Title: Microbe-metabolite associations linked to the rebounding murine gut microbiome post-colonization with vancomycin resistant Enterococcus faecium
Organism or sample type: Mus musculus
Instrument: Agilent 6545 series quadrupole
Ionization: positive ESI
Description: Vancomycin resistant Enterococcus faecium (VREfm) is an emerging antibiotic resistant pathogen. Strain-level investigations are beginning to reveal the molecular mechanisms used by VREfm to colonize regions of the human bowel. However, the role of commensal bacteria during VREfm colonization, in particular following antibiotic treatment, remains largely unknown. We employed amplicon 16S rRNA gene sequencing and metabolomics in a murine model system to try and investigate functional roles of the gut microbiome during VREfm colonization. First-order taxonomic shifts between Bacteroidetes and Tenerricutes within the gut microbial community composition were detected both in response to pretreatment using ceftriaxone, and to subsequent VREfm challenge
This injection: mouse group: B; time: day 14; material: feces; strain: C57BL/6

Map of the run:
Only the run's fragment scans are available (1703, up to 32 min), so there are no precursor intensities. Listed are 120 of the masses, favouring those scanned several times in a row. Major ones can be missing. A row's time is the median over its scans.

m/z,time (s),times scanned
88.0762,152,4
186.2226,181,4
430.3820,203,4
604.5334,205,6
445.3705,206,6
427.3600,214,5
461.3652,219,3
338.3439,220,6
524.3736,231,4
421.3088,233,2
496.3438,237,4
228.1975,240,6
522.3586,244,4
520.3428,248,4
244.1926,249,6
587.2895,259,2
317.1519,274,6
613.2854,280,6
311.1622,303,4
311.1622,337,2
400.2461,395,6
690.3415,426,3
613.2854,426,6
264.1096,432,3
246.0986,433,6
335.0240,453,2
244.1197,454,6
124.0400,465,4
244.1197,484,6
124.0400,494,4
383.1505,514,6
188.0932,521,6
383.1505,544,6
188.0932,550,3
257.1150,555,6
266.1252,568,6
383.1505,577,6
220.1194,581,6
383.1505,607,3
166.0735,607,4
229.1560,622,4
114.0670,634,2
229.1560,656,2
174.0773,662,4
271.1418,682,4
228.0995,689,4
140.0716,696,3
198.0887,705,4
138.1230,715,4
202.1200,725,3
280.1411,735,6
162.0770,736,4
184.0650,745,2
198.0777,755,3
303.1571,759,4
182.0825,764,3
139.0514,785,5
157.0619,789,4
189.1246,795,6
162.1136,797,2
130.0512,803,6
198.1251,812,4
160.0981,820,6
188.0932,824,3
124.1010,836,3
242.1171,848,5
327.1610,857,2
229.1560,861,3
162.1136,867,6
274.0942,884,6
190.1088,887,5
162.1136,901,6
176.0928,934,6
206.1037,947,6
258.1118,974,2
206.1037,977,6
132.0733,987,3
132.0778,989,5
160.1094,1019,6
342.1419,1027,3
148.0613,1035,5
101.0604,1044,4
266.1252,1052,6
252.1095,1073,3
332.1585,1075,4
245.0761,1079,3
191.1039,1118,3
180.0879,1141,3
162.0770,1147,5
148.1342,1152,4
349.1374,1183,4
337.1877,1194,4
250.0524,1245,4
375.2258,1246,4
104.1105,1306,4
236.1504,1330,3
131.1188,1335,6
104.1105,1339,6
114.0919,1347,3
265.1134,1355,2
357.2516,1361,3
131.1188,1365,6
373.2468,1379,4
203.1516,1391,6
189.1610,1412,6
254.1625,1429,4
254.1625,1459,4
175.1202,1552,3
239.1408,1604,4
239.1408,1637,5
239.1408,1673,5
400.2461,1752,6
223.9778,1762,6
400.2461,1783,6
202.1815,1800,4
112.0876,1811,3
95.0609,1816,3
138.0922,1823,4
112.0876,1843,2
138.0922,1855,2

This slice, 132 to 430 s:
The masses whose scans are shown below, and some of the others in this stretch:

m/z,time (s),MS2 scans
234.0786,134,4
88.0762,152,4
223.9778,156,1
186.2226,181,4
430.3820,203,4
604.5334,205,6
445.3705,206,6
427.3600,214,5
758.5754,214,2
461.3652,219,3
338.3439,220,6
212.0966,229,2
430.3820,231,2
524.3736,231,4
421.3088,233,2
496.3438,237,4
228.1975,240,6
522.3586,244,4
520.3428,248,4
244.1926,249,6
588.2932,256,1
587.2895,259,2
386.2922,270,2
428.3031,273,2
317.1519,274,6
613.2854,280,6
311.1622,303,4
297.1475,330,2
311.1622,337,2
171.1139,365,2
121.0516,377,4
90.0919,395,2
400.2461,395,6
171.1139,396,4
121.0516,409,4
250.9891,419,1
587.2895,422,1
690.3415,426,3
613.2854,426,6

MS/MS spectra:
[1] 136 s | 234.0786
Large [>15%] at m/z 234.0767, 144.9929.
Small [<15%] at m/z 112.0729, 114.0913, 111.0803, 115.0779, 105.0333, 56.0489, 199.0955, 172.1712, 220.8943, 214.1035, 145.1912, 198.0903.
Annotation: Ion C7H17NNaO4S+, likely [M+Na]+ of C7H17NO4S; structure open.
Structure candidates for C7H17NO4S [M+Na]+, most likely first: C[N+](C)(CCO)CCCS(=O)(=O)[O-], p=0.31 | something else, p=0.69
Peaks: 234.0767 = precursor | 144.9929 = C3H6NaO3S+ loss of C4H11NO | 114.0913 = C6H12NO+ | 112.0729 = C4H11NNaO+ loss of C3H6O3S | 111.0803 = C7H11O+ | 105.0333 = C7H5O+ | 56.0489 = C3H6N+

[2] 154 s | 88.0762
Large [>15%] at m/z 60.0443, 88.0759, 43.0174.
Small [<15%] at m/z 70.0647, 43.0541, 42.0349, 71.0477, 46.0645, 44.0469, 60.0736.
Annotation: Tentatively N-ethylacetamide, CCNC(C)=O (C4H9NO, [M+H]+).
Structure candidates for C4H9NO [M+H]+, most likely first: N-ethylacetamide, CCNC(C)=O, p=0.62 | something else, p=0.38
Peaks: 88.0759 = precursor | 70.0647 = C4H8N+ loss of H2O | 60.0443 = C2H6NO+ loss of C2H4 | 43.0541 = C3H7+ loss of CH3NO | 43.0174 = C2H3O+ loss of C2H7N

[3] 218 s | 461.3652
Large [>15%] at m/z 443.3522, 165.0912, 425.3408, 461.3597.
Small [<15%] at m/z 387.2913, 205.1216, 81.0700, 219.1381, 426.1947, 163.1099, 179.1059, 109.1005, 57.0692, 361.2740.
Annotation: Ion C29H49O4+, likely [M+H]+ of C29H48O4; structure open.
Peaks: 461.3597 = precursor | 443.3522 = C29H47O3+ loss of H2O | 425.3408 = C29H45O2+ loss of 2 H2O | 219.1381 = C14H19O2+ | 205.1216 = C13H17O2+ | 179.1059 = C11H15O2+ | 165.0912 = C10H13O2+ | 109.1005 = C8H13+ | 81.0700 = C6H9+

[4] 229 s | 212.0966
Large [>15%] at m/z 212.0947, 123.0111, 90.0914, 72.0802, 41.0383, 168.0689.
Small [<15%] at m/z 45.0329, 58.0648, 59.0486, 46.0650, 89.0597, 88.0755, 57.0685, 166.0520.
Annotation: Ion formula C7H18NO4S+; adduct and structure open. Likely class: Organic sulfonic acids and derivatives.
Peaks: 212.0947 = precursor | 168.0689 = C5H14NO3S+ loss of C2H4O | 123.0111 = C3H7O3S+ loss of C4H11NO | 90.0914 = C4H12NO+ loss of C3H6O3S | 89.0597 = C4H9O2+ loss of C3H9NO2S | 88.0755 = C4H10NO+ loss of C3H8O3S | 72.0802 = C4H10N+ loss of C3H8O4S | 59.0486 = C3H7O+ loss of C4H11NO3S | 58.0648 = C3H8N+ loss of C4H10O4S | 46.0650 = C2H8N+ loss of C5H10O4S | 45.0329 = C2H5O+ loss of C5H13NO3S | 41.0383 = C3H5+

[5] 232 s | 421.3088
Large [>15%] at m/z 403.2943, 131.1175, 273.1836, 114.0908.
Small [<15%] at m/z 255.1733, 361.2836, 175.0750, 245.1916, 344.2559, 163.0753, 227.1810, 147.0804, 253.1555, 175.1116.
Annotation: Ion C24H41N2O4+, likely [M+H]+ of C24H40N2O4; structure open.
Peaks: 403.2943 = C24H39N2O3+ loss of H2O | 253.1555 = C13H21N2O3+ loss of C11H20O | 175.1116 = C12H15O+ | 175.0750 = C11H11O2+ | 163.0753 = C10H11O2+ | 147.0804 = C10H11O+ | 131.1175 = C6H15N2O+ | 114.0908 = C6H12NO+

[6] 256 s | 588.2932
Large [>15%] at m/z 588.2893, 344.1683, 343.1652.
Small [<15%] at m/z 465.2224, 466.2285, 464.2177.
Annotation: Ion C33H39N4O6+, likely [M+H]+ of C33H38N4O6; structure open. The selected precursor is its M+1 isotope peak.

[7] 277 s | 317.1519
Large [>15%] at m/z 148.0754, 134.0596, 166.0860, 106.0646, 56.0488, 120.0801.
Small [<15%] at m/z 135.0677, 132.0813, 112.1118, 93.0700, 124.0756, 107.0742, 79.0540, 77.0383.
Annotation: Ion formula C17H21N2O4+; adduct and structure open. This scan alone may not settle the call.
Peaks: 166.0860 = C9H12NO2+ loss of C8H9NO2 | 148.0754 = C9H10NO+ loss of C8H11NO3 | 135.0677 = C8H9NO+• | 134.0596 = C8H8NO+ loss of C9H13NO3 | 132.0813 = C9H10N+ loss of C8H11NO4 | 124.0756 = C7H10NO+ loss of C10H11NO3 | 120.0801 = C8H10N+ loss of C9H11NO4 | 112.1118 = C7H14N+ | 106.0646 = C7H8N+ | 93.0700 = C7H9+ | 79.0540 = C6H7+ | 77.0383 = C6H5+ | 56.0488 = C3H6N+

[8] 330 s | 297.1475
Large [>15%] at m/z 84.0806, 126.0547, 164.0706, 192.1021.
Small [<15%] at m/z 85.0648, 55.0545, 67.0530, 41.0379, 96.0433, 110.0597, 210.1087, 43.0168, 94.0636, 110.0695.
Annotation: Tentative composition C14H21N2O5+. Likely class: Carboxylic acids and derivatives.
Structure candidates for C14H20N2O5 [M+H]+, most likely first: CC(=O)NC(CCCCn1cc(O)c(=O)cc1C)C(=O)O (in silico), p=0.09 | CC(=O)NC(CCCCn1ccc(=O)c(O)c1C)C(=O)O (in silico), p=0.07 | something else, p=0.84
Peaks: 192.1021 = C11H14NO2+ loss of C3H7NO3 | 164.0706 = C9H10NO2+ loss of C5H11NO3 | 126.0547 = C6H8NO2+ loss of C8H13NO3 | 110.0597 = C6H8NO+ loss of C8H13NO4 | 85.0648 = C5H9O+ | 84.0806 = C5H10N+ | 55.0545 = C4H7+ | 41.0379 = C3H5+

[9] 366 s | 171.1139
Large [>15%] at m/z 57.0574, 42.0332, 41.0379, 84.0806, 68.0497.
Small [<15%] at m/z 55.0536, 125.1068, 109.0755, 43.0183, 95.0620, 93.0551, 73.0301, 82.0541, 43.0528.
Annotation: Ion C8H15N2O2+, likely [M+H]+ of C8H14N2O2; structure open.
Peaks: 125.1068 = C7H13N2+ loss of CH2O2 | 109.0755 = C6H9N2+ loss of C2H6O2 | 84.0806 = C5H10N+ loss of C3H5NO2 | 68.0497 = C4H6N+ loss of C4H9NO2 | 55.0536 = C4H7+ loss of C4H8N2O2 | 43.0183 = C2H3O+ loss of C6H12N2O | 42.0332 = C2H4N+ loss of C6H11NO2 | 41.0379 = C3H5+ loss of C5H10N2O2

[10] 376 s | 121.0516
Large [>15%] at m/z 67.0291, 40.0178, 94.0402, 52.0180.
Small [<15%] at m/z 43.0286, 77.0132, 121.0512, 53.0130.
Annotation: [M+H]+ of Purine (C5H4N4); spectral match. n1cnc2[nH]cnc2c1 Isomers are not excluded.
Peaks: 121.0512 = precursor | 94.0402 = C4H4N3+ loss of HCN | 67.0291 = C3H3N2+ loss of C2H2N2 | 52.0180 = C3H2N+ loss of C2H3N3 | 40.0178 = C2H2N+ loss of C3H3N3

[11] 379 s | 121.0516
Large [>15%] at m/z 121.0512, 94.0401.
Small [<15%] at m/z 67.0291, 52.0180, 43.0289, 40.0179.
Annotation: Level 2: Purine | C5H4N4 | [M+H]+ | c1ncc2nc[nH]c2n1 Isomers are not excluded.
Peaks: 121.0512 = precursor | 94.0401 = C4H4N3+ loss of HCN | 67.0291 = C3H3N2+ loss of C2H2N2 | 52.0180 = C3H2N+ loss of C2H3N3 | 40.0179 = C2H2N+ loss of C3H3N3

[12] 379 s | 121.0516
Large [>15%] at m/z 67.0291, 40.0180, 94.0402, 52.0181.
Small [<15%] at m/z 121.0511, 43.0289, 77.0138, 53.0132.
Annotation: [M+H]+, C5H4N4, c1ncc2nc[nH]c2n1, Purine [level 2] Stereochemistry is not determined.
Peaks: 121.0511 = precursor | 94.0402 = C4H4N3+ loss of HCN | 67.0291 = C3H3N2+ loss of C2H2N2 | 52.0181 = C3H2N+ loss of C2H3N3 | 40.0180 = C2H2N+ loss of C3H3N3

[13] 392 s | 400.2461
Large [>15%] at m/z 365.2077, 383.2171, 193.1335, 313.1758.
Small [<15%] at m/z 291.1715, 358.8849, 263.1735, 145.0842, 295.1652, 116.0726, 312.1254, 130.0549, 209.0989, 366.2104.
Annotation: Ion C19H34N3O6+, likely [M+NH4]+ of C19H30N2O6; structure open.
Peaks: 383.2171 = C19H31N2O6+ loss of NH3 | 365.2077 = C19H29N2O5+ loss of H2O + NH3 | 313.1758 = C15H25N2O5+ loss of C4H9NO | 193.1335 = C11H17N2O+

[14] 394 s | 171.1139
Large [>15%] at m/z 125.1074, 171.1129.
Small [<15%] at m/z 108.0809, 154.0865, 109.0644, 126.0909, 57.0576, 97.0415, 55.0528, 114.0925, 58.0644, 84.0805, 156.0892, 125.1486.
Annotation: Ion C8H15N2O2+, likely [M+H]+ of C8H14N2O2; structure open.
Peaks: 171.1129 = precursor | 154.0865 = C8H12NO2+ loss of NH3 | 125.1074 = C7H13N2+ loss of CH2O2 | 109.0644 = C7H9O+ loss of CH6N2O | 108.0809 = C7H10N+ loss of CH5NO2

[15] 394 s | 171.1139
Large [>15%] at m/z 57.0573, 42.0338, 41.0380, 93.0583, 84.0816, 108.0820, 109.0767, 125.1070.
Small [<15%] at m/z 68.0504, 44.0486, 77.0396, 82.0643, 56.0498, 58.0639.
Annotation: Ion C8H15N2O2+, likely [M+H]+ of C8H14N2O2; structure open.
Peaks: 125.1070 = C7H13N2+ loss of CH2O2 | 109.0767 = C6H9N2+ loss of C2H6O2 | 84.0816 = C5H10N+ loss of C3H5NO2 | 82.0643 = C5H8N+ loss of C3H7NO2 | 68.0504 = C4H6N+ loss of C4H9NO2 | 56.0498 = C3H6N+ loss of C5H9NO2 | 44.0486 = C2H6N+ loss of C6H9NO2 | 42.0338 = C2H4N+ loss of C6H11NO2 | 41.0380 = C3H5+ loss of C5H10N2O2

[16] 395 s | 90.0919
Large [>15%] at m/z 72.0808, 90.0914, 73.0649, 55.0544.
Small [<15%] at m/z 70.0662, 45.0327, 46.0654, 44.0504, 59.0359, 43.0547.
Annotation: Ion C4H12NO+, likely [M+H]+ of C4H11NO; structure open.
Structure candidates for C4H11NO [M+H]+, most likely first: Dimethylethanolamine, CN(C)CCO, p=0.40 | 4-Amino-1-butanol, NCCCCO, p=0.09 | 3-aminobutan-2-ol, CC(N)C(C)O, p=0.04 | something else, p=0.47
Peaks: 90.0914 = precursor | 73.0649 = C4H9O+ loss of NH3 | 72.0808 = C4H10N+ loss of H2O | 55.0544 = C4H7+ loss of H2O + NH3 | 46.0654 = C2H8N+ loss of C2H4O | 45.0327 = C2H5O+ loss of C2H7N | 44.0504 = C2H6N+ loss of C2H6O

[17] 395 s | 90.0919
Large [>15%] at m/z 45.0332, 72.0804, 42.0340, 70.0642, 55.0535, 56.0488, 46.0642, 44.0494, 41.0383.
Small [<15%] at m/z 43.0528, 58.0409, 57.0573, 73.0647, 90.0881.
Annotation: Tentatively Dimethylethanolamine, CN(C)CCO (C4H11NO, [M+H]+).
Structure candidates for C4H11NO [M+H]+, most likely first: Dimethylethanolamine, CN(C)CCO, p=0.57 | 3-aminobutan-2-ol, CC(N)C(C)O, p=0.15 | something else, p=0.28
Peaks: 73.0647 = C4H9O+ loss of NH3 | 72.0804 = C4H10N+ loss of H2O | 56.0488 = C3H6N+ | 55.0535 = C4H7+ loss of H2O + NH3 | 46.0642 = C2H8N+ loss of C2H4O | 45.0332 = C2H5O+ loss of C2H7N | 44.0494 = C2H6N+ loss of C2H6O | 42.0340 = C2H4N+ | 41.0383 = C3H5+

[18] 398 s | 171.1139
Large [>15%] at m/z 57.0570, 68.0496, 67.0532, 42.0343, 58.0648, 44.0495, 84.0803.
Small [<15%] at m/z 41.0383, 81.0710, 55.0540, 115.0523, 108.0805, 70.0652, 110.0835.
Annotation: Ion formula C8H15N2O2+; adduct and structure open.
Peaks: 108.0805 = C7H10N+ loss of CH5NO2 | 84.0803 = C5H10N+ loss of C3H5NO2 | 70.0652 = C4H8N+ loss of C4H7NO2 | 68.0496 = C4H6N+ loss of C4H9NO2 | 67.0532 = C5H7+ loss of C3H8N2O2 | 58.0648 = C3H8N+ loss of C5H7NO2 | 55.0540 = C4H7+ loss of C4H8N2O2 | 44.0495 = C2H6N+ loss of C6H9NO2 | 42.0343 = C2H4N+ loss of C6H11NO2 | 41.0383 = C3H5+ loss of C5H10N2O2

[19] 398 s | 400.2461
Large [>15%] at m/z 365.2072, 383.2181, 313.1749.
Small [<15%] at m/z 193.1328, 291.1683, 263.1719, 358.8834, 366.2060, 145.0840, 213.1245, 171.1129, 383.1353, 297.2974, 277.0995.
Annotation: Ion C19H34N3O6+, likely [M+NH4]+ of C19H30N2O6; structure open.
Peaks: 383.2181 = C19H31N2O6+ loss of NH3 | 365.2072 = C19H29N2O5+ loss of H2O + NH3 | 313.1749 = C15H25N2O5+ loss of C4H9NO | 193.1328 = C11H17N2O+

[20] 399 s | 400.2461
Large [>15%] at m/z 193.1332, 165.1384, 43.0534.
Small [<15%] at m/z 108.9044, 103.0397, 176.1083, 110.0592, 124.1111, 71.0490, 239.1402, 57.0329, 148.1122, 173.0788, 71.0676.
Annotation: Ion C19H34N3O6+, likely [M+NH4]+ of C19H30N2O6; structure open. This scan alone may not settle the call.
Peaks: 193.1332 = C11H17N2O+ | 165.1384 = C10H17N2+ | 103.0397 = C4H7O3+ | 43.0534 = C3H7+

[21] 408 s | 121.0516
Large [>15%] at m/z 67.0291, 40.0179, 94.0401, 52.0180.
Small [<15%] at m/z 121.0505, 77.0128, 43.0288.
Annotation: Level 2: Purine | C5H4N4 | [M+H]+ | c1ncc2nc[nH]c2n1.
Peaks: 121.0505 = precursor | 94.0401 = C4H4N3+ loss of HCN | 67.0291 = C3H3N2+ loss of C2H2N2 | 52.0180 = C3H2N+ loss of C2H3N3 | 40.0179 = C2H2N+ loss of C3H3N3

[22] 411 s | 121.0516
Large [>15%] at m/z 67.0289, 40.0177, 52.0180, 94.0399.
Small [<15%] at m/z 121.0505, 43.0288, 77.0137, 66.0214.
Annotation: Neutral formula C5H4N4 ([M+H]+); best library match Purine, SMILES c1ncc2nc[nH]c2n1. Isomers are not excluded.
Peaks: 121.0505 = precursor | 94.0399 = C4H4N3+ loss of HCN | 67.0289 = C3H3N2+ loss of C2H2N2 | 52.0180 = C3H2N+ loss of C2H3N3 | 40.0177 = C2H2N+ loss of C3H3N3

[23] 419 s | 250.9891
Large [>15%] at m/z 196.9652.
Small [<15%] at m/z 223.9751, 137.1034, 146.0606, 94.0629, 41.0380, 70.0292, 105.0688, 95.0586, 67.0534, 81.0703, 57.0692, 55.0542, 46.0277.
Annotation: Unknown.

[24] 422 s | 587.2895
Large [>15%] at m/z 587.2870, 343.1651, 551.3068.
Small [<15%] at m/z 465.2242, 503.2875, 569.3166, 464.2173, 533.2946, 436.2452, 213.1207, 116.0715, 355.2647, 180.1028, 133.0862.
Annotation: Tentative composition C33H39N4O6+. This spectrum alone may not be enough to confirm it.
Structure candidates for C33H38N4O6 [M+H]+, most likely first: C=CC1=C(C)C(=Cc2[nH]c(Cc3[nH]c(CC4NC(=O)C(C)=C4C=C)c(C)c3CCC(=O)O)c(CCC(=O)O)c2C)NC1=O, p=0.24 | something else, p=0.76
Peaks: 587.2870 = precursor | 465.2242 = C26H31N3O5+• | 464.2173 = C26H30N3O5+ loss of C7H9NO | 343.1651 = C19H23N2O4+ | 116.0715 = C5H10NO2+

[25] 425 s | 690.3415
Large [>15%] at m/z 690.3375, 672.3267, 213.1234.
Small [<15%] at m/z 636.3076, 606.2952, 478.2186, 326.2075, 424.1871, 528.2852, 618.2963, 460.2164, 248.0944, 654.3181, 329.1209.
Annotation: Ion C30H52N5O11S+, likely [M+H]+ of C30H51N5O11S; structure open. This scan alone may not settle the call.
Structure candidates for C30H51N5O11S [M+H]+, most likely first: CSCCC(NCC(=O)C(O)C(O)C(O)CO)C(=O)NC(C)C(=O)NC(CC(C)C)C(=O)N1CCCC1C(=O)N1CCCC1C(=O)O (in silico), p=0.16 | something else, p=0.84
Peaks: 690.3375 = precursor | 672.3267 = C30H50N5O10S+ loss of H2O | 654.3181 = C30H48N5O9S+ loss of 2 H2O | 636.3076 = C30H46N5O8S+ loss of 3 H2O | 618.2963 = C30H44N5O7S+ | 528.2852 = C24H42N5O6S+ loss of C6H10O5 | 326.2075 = C16H28N3O4+ | 248.0944 = C10H18NO4S+ | 213.1234 = C10H17N2O3+

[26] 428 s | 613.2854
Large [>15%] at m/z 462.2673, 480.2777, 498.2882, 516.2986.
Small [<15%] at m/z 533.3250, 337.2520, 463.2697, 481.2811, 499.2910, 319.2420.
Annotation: Ion formula C26H49N2O10S2+; adduct and structure open.

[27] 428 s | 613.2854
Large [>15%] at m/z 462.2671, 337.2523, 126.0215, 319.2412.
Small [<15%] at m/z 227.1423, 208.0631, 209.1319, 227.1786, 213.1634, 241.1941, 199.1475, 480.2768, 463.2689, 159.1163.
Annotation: Ion formula C26H49N2O10S2+; adduct and structure open.
Peaks: 241.1941 = C18H25+ | 227.1786 = C17H23+ | 227.1423 = C16H19O+ | 213.1634 = C16H21+ | 208.0631 = C7H14NO4S+ | 199.1475 = C15H19+ | 126.0215 = C2H8NO3S+

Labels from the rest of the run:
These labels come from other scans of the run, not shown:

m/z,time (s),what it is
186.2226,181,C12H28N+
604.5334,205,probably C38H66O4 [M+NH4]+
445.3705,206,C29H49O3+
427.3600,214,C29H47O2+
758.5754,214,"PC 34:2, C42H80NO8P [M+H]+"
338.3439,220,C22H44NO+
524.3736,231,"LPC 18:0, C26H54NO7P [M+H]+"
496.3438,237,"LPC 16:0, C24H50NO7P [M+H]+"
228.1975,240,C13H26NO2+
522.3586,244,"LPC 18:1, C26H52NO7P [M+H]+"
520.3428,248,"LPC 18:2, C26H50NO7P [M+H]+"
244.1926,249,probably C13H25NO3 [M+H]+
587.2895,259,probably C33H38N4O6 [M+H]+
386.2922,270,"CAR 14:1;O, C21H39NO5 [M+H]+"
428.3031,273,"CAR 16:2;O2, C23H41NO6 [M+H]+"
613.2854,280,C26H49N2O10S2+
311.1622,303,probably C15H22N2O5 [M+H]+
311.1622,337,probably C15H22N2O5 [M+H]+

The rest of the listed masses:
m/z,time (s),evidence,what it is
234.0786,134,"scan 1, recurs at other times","probably C7H17NO4S [M+Na]+ (perhaps background, or a peak's tail)"
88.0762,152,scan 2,"tentatively N-ethylacetamide, C4H9NO [M+H]+"
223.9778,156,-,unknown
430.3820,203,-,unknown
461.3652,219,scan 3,probably C29H48O4 [M+H]+
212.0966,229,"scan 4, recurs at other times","C7H18NO4S+ (perhaps background, or a peak's tail)"
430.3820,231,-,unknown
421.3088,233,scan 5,probably C24H40N2O4 [M+H]+
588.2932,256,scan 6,perhaps an isotope peak of C33H39N4O6+
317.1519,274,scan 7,probably C17H21N2O4+
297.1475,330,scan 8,tentatively C14H21N2O5+
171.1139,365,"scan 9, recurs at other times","probably C8H14N2O2 [M+H]+ (perhaps background, or a peak's tail)"
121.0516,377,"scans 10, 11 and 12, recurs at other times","putatively Purine, C5H4N4 [M+H]+ (perhaps background, or a peak's tail)"
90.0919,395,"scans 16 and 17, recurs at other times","tentatively Dimethylethanolamine, C4H11NO [M+H]+ (perhaps background, or a peak's tail)"
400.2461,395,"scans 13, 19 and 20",probably C19H30N2O6 [M+NH4]+
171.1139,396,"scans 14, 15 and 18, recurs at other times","probably C8H14N2O2 [M+H]+ (perhaps background, or a peak's tail)"
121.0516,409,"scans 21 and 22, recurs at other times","putatively Purine, C5H4N4 [M+H]+ (perhaps background, or a peak's tail)"
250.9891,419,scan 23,unknown
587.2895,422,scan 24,tentatively C33H39N4O6+
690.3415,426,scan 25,probably C30H51N5O11S [M+H]+
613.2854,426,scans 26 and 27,probably C26H49N2O10S2+